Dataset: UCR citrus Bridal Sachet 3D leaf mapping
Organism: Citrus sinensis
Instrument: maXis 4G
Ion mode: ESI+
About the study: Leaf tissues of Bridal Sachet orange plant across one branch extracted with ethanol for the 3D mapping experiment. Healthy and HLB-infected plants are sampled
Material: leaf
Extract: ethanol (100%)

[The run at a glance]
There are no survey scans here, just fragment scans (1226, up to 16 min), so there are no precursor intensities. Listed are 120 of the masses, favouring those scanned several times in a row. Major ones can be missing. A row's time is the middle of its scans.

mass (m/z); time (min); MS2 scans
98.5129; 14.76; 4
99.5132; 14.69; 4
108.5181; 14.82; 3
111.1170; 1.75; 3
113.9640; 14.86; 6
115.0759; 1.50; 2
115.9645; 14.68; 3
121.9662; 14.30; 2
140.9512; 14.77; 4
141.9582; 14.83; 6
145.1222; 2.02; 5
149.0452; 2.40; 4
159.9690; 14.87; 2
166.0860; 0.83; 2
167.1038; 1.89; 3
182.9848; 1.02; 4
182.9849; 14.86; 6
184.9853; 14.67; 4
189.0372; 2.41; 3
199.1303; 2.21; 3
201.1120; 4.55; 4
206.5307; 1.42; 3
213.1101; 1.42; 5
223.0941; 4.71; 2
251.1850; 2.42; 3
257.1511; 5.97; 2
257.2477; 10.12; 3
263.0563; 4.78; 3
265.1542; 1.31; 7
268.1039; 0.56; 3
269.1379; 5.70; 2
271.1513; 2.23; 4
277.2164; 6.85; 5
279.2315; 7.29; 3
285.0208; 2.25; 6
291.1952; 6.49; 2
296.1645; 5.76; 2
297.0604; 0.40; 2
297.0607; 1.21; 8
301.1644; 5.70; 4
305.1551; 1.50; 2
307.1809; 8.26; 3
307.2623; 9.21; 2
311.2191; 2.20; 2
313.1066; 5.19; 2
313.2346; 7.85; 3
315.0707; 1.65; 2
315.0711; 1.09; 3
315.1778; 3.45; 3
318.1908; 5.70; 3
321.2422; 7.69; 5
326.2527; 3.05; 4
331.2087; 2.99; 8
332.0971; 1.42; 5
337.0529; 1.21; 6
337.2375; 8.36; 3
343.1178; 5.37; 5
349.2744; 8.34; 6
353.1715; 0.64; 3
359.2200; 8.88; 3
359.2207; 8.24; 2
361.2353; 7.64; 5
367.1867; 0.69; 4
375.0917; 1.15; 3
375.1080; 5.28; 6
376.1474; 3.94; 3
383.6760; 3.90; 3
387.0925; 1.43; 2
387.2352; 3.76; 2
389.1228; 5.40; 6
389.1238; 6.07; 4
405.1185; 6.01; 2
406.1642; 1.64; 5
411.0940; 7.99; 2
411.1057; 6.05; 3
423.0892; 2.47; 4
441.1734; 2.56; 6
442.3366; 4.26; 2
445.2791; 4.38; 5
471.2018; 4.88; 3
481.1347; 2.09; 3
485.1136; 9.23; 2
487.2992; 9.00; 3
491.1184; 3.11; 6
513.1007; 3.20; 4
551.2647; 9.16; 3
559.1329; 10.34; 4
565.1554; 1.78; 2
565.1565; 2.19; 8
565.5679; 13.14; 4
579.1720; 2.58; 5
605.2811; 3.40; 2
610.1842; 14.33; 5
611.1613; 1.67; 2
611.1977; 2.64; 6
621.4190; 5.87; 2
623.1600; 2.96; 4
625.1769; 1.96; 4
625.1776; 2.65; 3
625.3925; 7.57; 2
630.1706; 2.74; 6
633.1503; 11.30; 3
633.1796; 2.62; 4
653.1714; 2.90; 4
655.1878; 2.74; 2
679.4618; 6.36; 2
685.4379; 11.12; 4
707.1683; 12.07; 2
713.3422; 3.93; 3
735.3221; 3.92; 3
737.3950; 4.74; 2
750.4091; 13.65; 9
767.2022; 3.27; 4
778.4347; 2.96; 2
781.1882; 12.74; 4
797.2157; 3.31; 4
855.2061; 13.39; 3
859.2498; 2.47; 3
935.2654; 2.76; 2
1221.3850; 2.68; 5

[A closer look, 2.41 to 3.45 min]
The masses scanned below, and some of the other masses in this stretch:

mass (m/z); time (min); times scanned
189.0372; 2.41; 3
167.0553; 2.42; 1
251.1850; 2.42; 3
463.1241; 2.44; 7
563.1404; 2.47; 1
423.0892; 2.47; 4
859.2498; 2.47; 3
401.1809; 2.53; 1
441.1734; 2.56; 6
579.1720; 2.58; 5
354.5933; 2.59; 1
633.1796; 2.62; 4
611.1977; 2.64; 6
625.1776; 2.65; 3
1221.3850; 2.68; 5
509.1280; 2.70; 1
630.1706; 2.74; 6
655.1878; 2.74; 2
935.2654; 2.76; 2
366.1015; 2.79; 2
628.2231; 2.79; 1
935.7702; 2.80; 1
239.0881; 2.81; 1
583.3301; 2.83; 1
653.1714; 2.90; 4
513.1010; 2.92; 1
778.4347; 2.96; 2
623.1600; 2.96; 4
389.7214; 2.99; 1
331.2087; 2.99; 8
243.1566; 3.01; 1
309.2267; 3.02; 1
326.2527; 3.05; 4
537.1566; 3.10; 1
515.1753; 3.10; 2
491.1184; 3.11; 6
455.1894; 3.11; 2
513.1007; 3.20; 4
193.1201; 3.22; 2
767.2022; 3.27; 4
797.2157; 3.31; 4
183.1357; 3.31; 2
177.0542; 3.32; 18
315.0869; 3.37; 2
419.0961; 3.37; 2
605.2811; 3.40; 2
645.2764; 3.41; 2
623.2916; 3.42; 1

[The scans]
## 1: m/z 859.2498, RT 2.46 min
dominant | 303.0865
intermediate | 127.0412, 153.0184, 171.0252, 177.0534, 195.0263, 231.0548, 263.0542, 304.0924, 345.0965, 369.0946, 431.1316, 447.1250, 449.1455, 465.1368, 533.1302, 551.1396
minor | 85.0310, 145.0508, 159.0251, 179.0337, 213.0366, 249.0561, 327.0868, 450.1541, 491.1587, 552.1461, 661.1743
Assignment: Ion C37H47O23+, likely [M+H]+ of C37H46O23; structure open. Class: Flavonoids.
Peak formulas, by exact mass: m/z 491.1587 C17H31O16+ | m/z 465.1368 C22H25O11+ | m/z 431.1316 C22H23O9+ | m/z 369.0946 C20H17O7+ | m/z 345.0965 C18H17O7+ | m/z 327.0868 C18H15O6+ | m/z 303.0865 C16H15O6+ | m/z 263.0542 C13H11O6+ | m/z 249.0561 C16H9O3+ | m/z 213.0366 C9H9O6+ | m/z 195.0263 C9H7O5+ | m/z 179.0337 C9H7O4+ | m/z 177.0534 C10H9O3+ | m/z 153.0184 C7H5O4+

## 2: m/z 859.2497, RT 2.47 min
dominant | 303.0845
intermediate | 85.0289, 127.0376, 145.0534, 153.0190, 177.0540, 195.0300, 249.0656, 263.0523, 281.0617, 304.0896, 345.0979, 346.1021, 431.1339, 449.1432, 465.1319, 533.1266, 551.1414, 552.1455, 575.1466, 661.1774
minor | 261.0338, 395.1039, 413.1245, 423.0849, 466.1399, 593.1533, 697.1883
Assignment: Ion C37H47O23+, likely [M+H]+ of C37H46O23; structure open. Class: Flavonoids.
Peak formulas, by exact mass: m/z 575.1466 C20H31O19+ | m/z 533.1266 C25H25O13+ | m/z 465.1319 C29H21O6+ | m/z 449.1432 C22H25O10+ | m/z 423.0849 C26H15O6+ | m/z 345.0979 C18H17O7+ | m/z 303.0845 C16H15O6+ | m/z 263.0523 C13H11O6+ | m/z 195.0300 C9H7O5+ | m/z 177.0540 C10H9O3+ | m/z 153.0190 C7H5O4+ | m/z 127.0376 C6H7O3+ | m/z 85.0289 C4H5O2+

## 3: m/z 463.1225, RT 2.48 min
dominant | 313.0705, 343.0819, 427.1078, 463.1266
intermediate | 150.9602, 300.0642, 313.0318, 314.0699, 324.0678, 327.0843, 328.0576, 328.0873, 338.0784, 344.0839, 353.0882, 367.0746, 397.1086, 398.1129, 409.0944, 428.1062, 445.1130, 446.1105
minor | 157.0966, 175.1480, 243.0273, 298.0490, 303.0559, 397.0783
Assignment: Composition C22H23O11+; not identified further. Class: Flavonoids.
Peak formulas, by exact mass: m/z 463.1266 C22H23O11+ precursor | m/z 445.1130 C22H21O10+ (loss of H2O) | m/z 397.1086 C18H21O10+ (loss of C4H2O) | m/z 397.0783 C17H17O11+ (loss of C5H6) | m/z 353.0882 C16H17O9+ | m/z 343.0819 C18H15O7+ | m/z 327.0843 C18H15O6+ | m/z 313.0705 C17H13O6+ | m/z 313.0318 C16H9O7+ | m/z 243.0273 C13H7O5+

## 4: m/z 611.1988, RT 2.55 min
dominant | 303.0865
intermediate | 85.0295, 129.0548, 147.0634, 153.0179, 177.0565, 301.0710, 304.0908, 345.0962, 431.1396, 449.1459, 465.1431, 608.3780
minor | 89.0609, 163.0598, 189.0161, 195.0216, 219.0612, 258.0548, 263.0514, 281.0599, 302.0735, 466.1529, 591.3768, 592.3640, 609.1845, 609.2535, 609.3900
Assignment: Formula C28H34O15, ion [M+H]+. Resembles Neohesperidin (COc1ccc(C2CC(=O)c3c(O)cc(OC4OC(CO)C(O)C(O)C4OC4OC(C)C(O)C(O)C4O)cc3O2)cc1O) but not peak for peak; possibly an isomer. Alternative with the same formula: 7-[(2-O-alpha-L-Rhamnopyranosyl-beta-D-glucopyranosyl)oxy]-4',5-dihydroxy-3'-methoxyflavanone (COc1cc(C2CC(=O)c3c(O)cc(OC4OC(CO)C(O)C(O)C4OC4OC(C)C(O)C(O)C4O)cc3O2)ccc1O). Belongs to Flavonoids.
Peak formulas, by exact mass: m/z 431.1396 C15H27O14+ | m/z 345.0962 C18H17O7+ | m/z 303.0865 C16H15O6+ | m/z 301.0710 C16H13O6+ | m/z 153.0179 C7H5O4+ | m/z 129.0548 C6H9O3+ | m/z 85.0295 C4H5O2+

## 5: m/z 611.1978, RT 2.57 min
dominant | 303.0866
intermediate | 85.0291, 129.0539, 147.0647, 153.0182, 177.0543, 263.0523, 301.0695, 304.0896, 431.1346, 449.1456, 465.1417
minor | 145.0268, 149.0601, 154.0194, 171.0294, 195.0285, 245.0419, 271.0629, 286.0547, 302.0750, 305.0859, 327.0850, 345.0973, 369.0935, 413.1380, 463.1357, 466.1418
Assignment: Putatively Hesperidin (C28H34O15, [M+H]+): C(OC1OC(C)C(O)C(O)C1O)C1OC(Oc2cc(O)c3c(c2)OC(c2ccc(OC)c(O)c2)CC3=O)C(O)C(O)C1O The isomer 7-[(2-O-alpha-L-Rhamnopyranosyl-beta-D-glucopyranosyl)oxy]-4',5-dihydroxy-3'-methoxyflavanone (COc1cc(C2CC(=O)c3c(O)cc(OC4OC(CO)C(O)C(O)C4OC4OC(C)C(O)C(O)C4O)cc3O2)ccc1O) fits about as well. Compound class: Phenylpropanoids and polyketides / Flavonoids.
Peak formulas, by exact mass: m/z 465.1417 C22H25O11+ | m/z 431.1346 C22H23O9+ | m/z 369.0935 C20H17O7+ | m/z 345.0973 C18H17O7+ | m/z 327.0850 C18H15O6+ | m/z 305.0859 C12H17O9+ | m/z 303.0866 C16H15O6+ | m/z 301.0695 C16H13O6+ | m/z 263.0523 C13H11O6+ | m/z 245.0419 C13H9O5+ | m/z 195.0285 C9H7O5+ | m/z 177.0543 C10H9O3+ | m/z 171.0294 C7H7O5+ | m/z 153.0182 C7H5O4+ | m/z 149.0601 C9H9O2+ | m/z 145.0268 C9H5O2+ | m/z 129.0539 C6H9O3+ | m/z 85.0291 C4H5O2+

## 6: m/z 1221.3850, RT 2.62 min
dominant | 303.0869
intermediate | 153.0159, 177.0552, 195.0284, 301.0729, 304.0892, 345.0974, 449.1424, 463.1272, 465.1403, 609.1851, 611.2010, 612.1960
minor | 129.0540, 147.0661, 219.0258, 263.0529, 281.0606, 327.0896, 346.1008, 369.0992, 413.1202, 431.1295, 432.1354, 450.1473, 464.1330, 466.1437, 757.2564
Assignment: Comes out with scan 5, and together they fit one molecule, C28H34O15, as [M+H]+ there and [2M+H]+ here. The ion is then C56H69O30+.
Peak formulas, by exact mass: m/z 449.1424 C22H25O10+ | m/z 413.1202 C22H21O8+ | m/z 345.0974 C18H17O7+ | m/z 303.0869 C16H15O6+ | m/z 301.0729 C9H17O11+ | m/z 195.0284 C9H7O5+ | m/z 177.0552 C10H9O3+ | m/z 147.0661 C6H11O4+

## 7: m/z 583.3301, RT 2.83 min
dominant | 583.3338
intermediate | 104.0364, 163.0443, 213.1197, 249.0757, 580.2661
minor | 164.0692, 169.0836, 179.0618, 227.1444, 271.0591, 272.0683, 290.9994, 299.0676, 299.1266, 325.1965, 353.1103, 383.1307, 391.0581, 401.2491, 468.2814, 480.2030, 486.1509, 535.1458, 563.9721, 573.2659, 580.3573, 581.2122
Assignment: Composition C25H52NaO13+; not identified further. This ion alone may not settle the call.

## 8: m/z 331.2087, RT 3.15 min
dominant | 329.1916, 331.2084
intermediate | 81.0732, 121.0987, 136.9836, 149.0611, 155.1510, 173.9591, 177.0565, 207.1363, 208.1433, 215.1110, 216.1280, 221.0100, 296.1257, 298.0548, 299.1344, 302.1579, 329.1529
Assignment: Composition C15H32NaO6+; not identified further. This ion alone may not settle the call.

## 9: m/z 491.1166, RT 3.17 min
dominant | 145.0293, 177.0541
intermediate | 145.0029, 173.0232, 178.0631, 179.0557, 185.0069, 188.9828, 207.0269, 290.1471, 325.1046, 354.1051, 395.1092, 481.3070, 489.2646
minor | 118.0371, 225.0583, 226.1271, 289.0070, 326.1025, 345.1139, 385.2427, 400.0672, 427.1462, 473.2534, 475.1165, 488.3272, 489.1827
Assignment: Best ion formula, uncertain: C23H23O12+. This scan alone may not settle the call.
Peak formulas, by exact mass: m/z 395.1092 C22H19O7+ (loss of CH4O5) | m/z 325.1046 C19H17O5+ | m/z 225.0583 C7H13O8+ | m/z 207.0269 C10H7O5+ | m/z 185.0069 C7H5O6+ | m/z 177.0541 C10H9O3+ | m/z 145.0293 C9H5O2+

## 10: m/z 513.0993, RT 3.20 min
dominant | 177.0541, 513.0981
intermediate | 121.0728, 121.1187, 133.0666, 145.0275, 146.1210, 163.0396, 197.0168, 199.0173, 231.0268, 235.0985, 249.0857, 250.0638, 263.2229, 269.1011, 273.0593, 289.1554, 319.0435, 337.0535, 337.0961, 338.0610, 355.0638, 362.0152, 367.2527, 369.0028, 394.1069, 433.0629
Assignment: Best ion formula, uncertain: C23H22NaO12+.
Structure candidates for C23H22O12 [M+Na]+, most likely first: 0.14 C=CC(O)=C(O)C=C(C)C=CC(=O)OC(C(=O)O)C(OC(=O)C=Cc1ccc(O)c(O)c1)C(=O)O | 0.04 O=C(OCC1OC(Oc2ccc(O)c3cccc(O)c23)C(O)C(O)C1O)c1cc(O)c(O)c(O)c1 | 0.82 not listed
Peak formulas, by exact mass: m/z 513.0981 C23H22NaO12+ precursor | m/z 369.0028 C12H10NaO12+ | m/z 249.0857 C15H14NaO2+ | m/z 177.0541 C10H9O3+ | m/z 163.0396 C9H7O3+ | m/z 145.0275 C9H5O2+

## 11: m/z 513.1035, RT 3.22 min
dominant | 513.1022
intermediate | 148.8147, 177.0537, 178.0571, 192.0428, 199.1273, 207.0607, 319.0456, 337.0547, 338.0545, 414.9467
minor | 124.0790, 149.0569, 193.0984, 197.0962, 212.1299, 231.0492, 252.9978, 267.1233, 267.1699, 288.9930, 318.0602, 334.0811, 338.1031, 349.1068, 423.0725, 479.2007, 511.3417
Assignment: Best ion formula, uncertain: C23H22NaO12+. This scan alone may not settle the call.
Peak formulas, by exact mass: m/z 513.1022 C23H22NaO12+ precursor | m/z 423.0725 C22H15O9+ | m/z 319.0456 C15H11O8+ | m/z 288.9930 C11H6NaO8+ | m/z 231.0492 C9H11O7+ | m/z 207.0607 C9H12NaO4+ | m/z 197.0962 C14H13O+ | m/z 177.0537 C10H9O3+ | m/z 149.0569 C7H10NaO2+

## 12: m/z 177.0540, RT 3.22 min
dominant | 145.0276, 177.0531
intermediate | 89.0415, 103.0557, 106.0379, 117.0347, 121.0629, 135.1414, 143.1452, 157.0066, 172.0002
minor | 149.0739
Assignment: Ion C10H9O3+, likely [M+H]+ of C10H8O3; structure open.

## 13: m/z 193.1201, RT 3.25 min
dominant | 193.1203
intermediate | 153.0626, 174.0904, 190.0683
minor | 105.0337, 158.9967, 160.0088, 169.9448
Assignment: Composition C10H18NaO2+; not identified further. This ion alone may not settle the call.

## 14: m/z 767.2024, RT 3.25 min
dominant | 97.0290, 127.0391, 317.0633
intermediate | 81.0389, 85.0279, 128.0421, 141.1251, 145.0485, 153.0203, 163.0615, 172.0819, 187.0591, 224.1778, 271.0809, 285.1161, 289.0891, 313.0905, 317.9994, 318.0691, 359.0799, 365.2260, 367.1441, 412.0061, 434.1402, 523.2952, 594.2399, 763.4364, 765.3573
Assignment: Ion C34H39O20+, likely [M+H]+ of C34H38O20; structure open.
Peak formulas, by exact mass: m/z 367.1441 C29H19+ | m/z 365.2260 C28H29+ | m/z 359.0799 C11H19O13+ | m/z 317.0633 C16H13O7+ | m/z 313.0905 C14H17O8+ | m/z 289.0891 C12H17O8+ | m/z 285.1161 C10H21O9+ | m/z 271.0809 C12H15O7+ | m/z 187.0591 C8H11O5+ | m/z 145.0485 C6H9O4+ | m/z 127.0391 C6H7O3+ | m/z 97.0290 C5H5O2+ | m/z 85.0279 C4H5O2+

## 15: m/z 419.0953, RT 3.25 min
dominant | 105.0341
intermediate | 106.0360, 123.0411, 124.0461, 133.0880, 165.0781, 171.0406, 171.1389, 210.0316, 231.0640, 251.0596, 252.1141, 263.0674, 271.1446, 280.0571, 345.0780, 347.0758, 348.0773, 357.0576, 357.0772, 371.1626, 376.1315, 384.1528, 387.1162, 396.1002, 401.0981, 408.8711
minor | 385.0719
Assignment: Composition C20H19O10+; not identified further. Class: Organooxygen compounds. This scan alone may not settle the call.
Peak formulas, by exact mass: m/z 357.0576 C18H13O8+ (loss of C2H6O2) | m/z 347.0758 C17H15O8+ (loss of C3H4O2) | m/z 263.0674 C17H11O3+ | m/z 231.0640 C13H11O4+ | m/z 105.0341 C7H5O+

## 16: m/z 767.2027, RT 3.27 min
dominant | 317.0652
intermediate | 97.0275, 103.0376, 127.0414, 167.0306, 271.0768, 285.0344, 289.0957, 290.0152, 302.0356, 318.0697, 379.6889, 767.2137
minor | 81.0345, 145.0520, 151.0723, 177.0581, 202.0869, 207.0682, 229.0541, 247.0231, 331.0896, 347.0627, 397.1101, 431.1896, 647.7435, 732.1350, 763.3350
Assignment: Best ion formula, uncertain: C34H39O20+.
Peak formulas, by exact mass: m/z 317.0652 C16H13O7+ | m/z 271.0768 C19H11O2+ | m/z 247.0231 C12H7O6+ | m/z 229.0541 C6H13O9+ | m/z 103.0376 C4H7O3+ | m/z 97.0275 C5H5O2+ | m/z 81.0345 C5H5O+

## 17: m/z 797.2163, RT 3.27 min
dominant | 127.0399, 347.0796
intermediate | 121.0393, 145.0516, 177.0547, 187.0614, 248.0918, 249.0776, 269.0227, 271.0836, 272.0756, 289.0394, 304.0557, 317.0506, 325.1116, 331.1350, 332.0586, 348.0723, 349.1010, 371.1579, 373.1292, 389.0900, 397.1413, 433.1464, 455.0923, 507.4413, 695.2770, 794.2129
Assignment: Best ion formula, uncertain: C35H41O21+. This scan alone may not settle the call.
Peak formulas, by exact mass: m/z 455.0923 C23H19O10+ | m/z 433.1464 C22H25O9+ | m/z 397.1413 C26H21O4+ | m/z 389.0900 C12H21O14+ | m/z 347.0796 C10H19O13+ | m/z 331.1350 C15H23O8+ | m/z 325.1116 C12H21O10+ | m/z 317.0506 C12H13O10+ | m/z 289.0394 C7H13O12+ | m/z 177.0547 C10H9O3+ | m/z 127.0399 C6H7O3+

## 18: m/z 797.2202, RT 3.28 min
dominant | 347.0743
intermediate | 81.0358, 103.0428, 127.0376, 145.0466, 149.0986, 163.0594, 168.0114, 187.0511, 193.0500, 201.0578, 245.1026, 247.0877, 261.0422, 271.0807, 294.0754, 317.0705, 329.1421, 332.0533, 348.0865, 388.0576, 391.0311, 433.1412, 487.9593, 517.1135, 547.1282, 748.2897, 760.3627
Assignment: Best ion formula, uncertain: C35H41O21+. This scan alone may not settle the call.
Peak formulas, by exact mass: m/z 517.1135 C21H25O15+ | m/z 433.1412 C29H21O4+ | m/z 347.0743 C17H15O8+ | m/z 329.1421 C12H25O10+ | m/z 317.0705 C9H17O12+ | m/z 271.0807 C12H15O7+ | m/z 261.0422 C6H13O11+ | m/z 245.1026 C11H17O6+ | m/z 193.0500 C10H9O4+ | m/z 163.0594 C6H11O5+ | m/z 127.0376 C6H7O3+

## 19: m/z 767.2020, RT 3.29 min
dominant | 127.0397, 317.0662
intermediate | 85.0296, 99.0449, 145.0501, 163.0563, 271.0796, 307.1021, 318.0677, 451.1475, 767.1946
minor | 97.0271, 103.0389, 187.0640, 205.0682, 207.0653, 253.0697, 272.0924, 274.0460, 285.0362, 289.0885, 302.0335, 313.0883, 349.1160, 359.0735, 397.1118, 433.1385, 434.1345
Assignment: Ion C34H39O20+, likely [M+H]+ of C34H38O20; structure open.
Structure candidates for C34H38O20 [M+H]+, most likely first: 0.11 COc1cc(-c2oc3cc(O)cc(O)c3c(=O)c2OC2OC(COC(=O)CC(C)(O)CC(=O)O)C(O)C(O)C2OC2OC(C)C(=O)C(O)C2O)ccc1O (in silico) | 0.89 not listed
Peak formulas, by exact mass: m/z 767.1946 C34H39O20+ precursor | m/z 397.1118 C18H21O10+ | m/z 317.0662 C16H13O7+ | m/z 313.0883 C14H17O8+ | m/z 307.1021 C12H19O9+ | m/z 289.0885 C12H17O8+ | m/z 271.0796 C12H15O7+ | m/z 145.0501 C6H9O4+ | m/z 127.0397 C6H7O3+ | m/z 99.0449 C5H7O2+ | m/z 85.0296 C4H5O2+

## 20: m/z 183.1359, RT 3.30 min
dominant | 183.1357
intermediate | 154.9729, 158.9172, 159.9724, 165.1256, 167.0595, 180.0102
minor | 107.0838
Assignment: Composition C9H20NaO2+; not identified further. This ion alone may not settle the call.

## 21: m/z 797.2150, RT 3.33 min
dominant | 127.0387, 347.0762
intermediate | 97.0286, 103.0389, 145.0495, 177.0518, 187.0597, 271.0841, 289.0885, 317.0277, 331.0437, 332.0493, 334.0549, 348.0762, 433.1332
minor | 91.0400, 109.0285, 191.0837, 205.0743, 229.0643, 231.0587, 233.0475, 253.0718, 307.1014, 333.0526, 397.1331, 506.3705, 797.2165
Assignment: Ion C35H41O21+, likely [M+H]+ of C35H40O21; structure open.
Peak formulas, by exact mass: m/z 797.2165 C35H41O21+ precursor | m/z 433.1332 C18H25O12+ | m/z 347.0762 C17H15O8+ | m/z 331.0437 C16H11O8+ | m/z 317.0277 C15H9O8+ | m/z 307.1014 C12H19O9+ | m/z 289.0885 C12H17O8+ | m/z 187.0597 C8H11O5+ | m/z 145.0495 C6H9O4+ | m/z 127.0387 C6H7O3+ | m/z 109.0285 C6H5O2+ | m/z 103.0389 C4H7O3+ | m/z 97.0286 C5H5O2+

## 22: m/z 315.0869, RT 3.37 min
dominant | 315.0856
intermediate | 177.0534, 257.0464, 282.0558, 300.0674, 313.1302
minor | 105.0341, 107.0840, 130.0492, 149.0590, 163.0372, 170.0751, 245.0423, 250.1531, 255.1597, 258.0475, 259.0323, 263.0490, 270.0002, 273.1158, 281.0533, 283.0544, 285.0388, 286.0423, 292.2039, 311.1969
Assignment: Ion C17H15O6+, likely [M+H]+ of C17H14O6; structure open.

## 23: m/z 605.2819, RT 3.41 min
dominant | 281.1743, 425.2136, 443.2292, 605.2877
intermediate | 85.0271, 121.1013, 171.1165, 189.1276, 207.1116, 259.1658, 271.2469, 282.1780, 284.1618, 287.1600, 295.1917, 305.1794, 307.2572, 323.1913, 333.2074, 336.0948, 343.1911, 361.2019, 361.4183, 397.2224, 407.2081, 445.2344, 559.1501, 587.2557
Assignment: Neutral losses: C6H10O5 to 443.2292, C6H12O6 to 425.2136, C12H20O10 to 281.1743. Formula: undetermined. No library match.

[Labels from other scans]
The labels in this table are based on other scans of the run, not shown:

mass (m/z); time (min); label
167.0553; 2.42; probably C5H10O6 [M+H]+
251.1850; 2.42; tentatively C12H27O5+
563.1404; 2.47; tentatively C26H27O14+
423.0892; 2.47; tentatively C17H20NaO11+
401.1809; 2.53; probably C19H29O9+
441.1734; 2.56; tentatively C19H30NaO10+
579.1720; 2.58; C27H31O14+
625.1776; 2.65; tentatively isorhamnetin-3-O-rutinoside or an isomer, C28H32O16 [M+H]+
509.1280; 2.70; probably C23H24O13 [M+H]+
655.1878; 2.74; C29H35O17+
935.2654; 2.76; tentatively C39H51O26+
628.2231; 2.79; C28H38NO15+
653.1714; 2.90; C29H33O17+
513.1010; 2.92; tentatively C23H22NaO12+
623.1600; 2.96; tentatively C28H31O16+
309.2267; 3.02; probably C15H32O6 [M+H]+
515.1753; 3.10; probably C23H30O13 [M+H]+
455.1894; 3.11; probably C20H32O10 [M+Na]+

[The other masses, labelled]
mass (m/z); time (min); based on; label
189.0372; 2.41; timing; probably [M+Na]+ of the molecule that gives 167.0553 (C5H10O6)
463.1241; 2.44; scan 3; C22H23O11+
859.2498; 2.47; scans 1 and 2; probably C37H46O23 [M+H]+
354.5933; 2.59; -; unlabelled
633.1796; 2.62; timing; probably [M+Na]+ of the molecule that gives 611.1977 (putatively Hesperidin or an isomer)
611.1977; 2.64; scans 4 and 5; putatively Hesperidin or an isomer, C28H34O15 [M+H]+
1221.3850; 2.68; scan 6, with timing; probably [2M+H]+ of the molecule that gives 611.1977 (putatively Hesperidin or an isomer)
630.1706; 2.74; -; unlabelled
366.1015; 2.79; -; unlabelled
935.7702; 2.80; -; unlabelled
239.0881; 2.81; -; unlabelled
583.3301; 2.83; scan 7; probably C25H52NaO13+
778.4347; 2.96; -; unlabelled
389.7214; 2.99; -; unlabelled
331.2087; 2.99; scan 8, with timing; probably [M+Na]+ of the molecule that gives 309.2267 (C15H32O6)
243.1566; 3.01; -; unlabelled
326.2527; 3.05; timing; probably [M+NH4]+ of the molecule that gives 309.2267 (C15H32O6)
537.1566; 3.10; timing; probably [M+Na]+ of the molecule that gives 515.1753 (C23H30O13)
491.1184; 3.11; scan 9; tentatively C23H23O12+
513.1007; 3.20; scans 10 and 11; tentatively C23H22NaO12+
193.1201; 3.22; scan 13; probably C10H18NaO2+
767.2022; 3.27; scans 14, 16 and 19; probably C34H38O20 [M+H]+
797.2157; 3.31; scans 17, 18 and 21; probably C35H40O21 [M+H]+
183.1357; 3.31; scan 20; probably C9H20NaO2+
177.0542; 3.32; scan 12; probably C10H8O3 [M+H]+
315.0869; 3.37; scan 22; probably C17H14O6 [M+H]+
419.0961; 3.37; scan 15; probably C20H19O10+
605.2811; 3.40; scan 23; unlabelled
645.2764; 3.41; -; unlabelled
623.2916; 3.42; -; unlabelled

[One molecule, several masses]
- At 2.42 min, 2 masses probably come from one molecule, C5H10O6: 167.0553 [M+H]+ and 189.0372 [M+Na]+.
- At 2.64 min, 3 masses probably come from one molecule, putatively Hesperidin or an isomer (C28H34O15): 611.1977 [M+H]+, 633.1796 [M+Na]+ and 1221.3850 [2M+H]+.
- At 3.02 min, 3 masses probably come from one molecule, C15H32O6: 309.2267 [M+H]+, 331.2087 [M+Na]+ and 326.2527 [M+NH4]+.
- At 3.10 min, 2 masses probably come from one molecule, C23H30O13: 515.1753 [M+H]+ and 537.1566 [M+Na]+.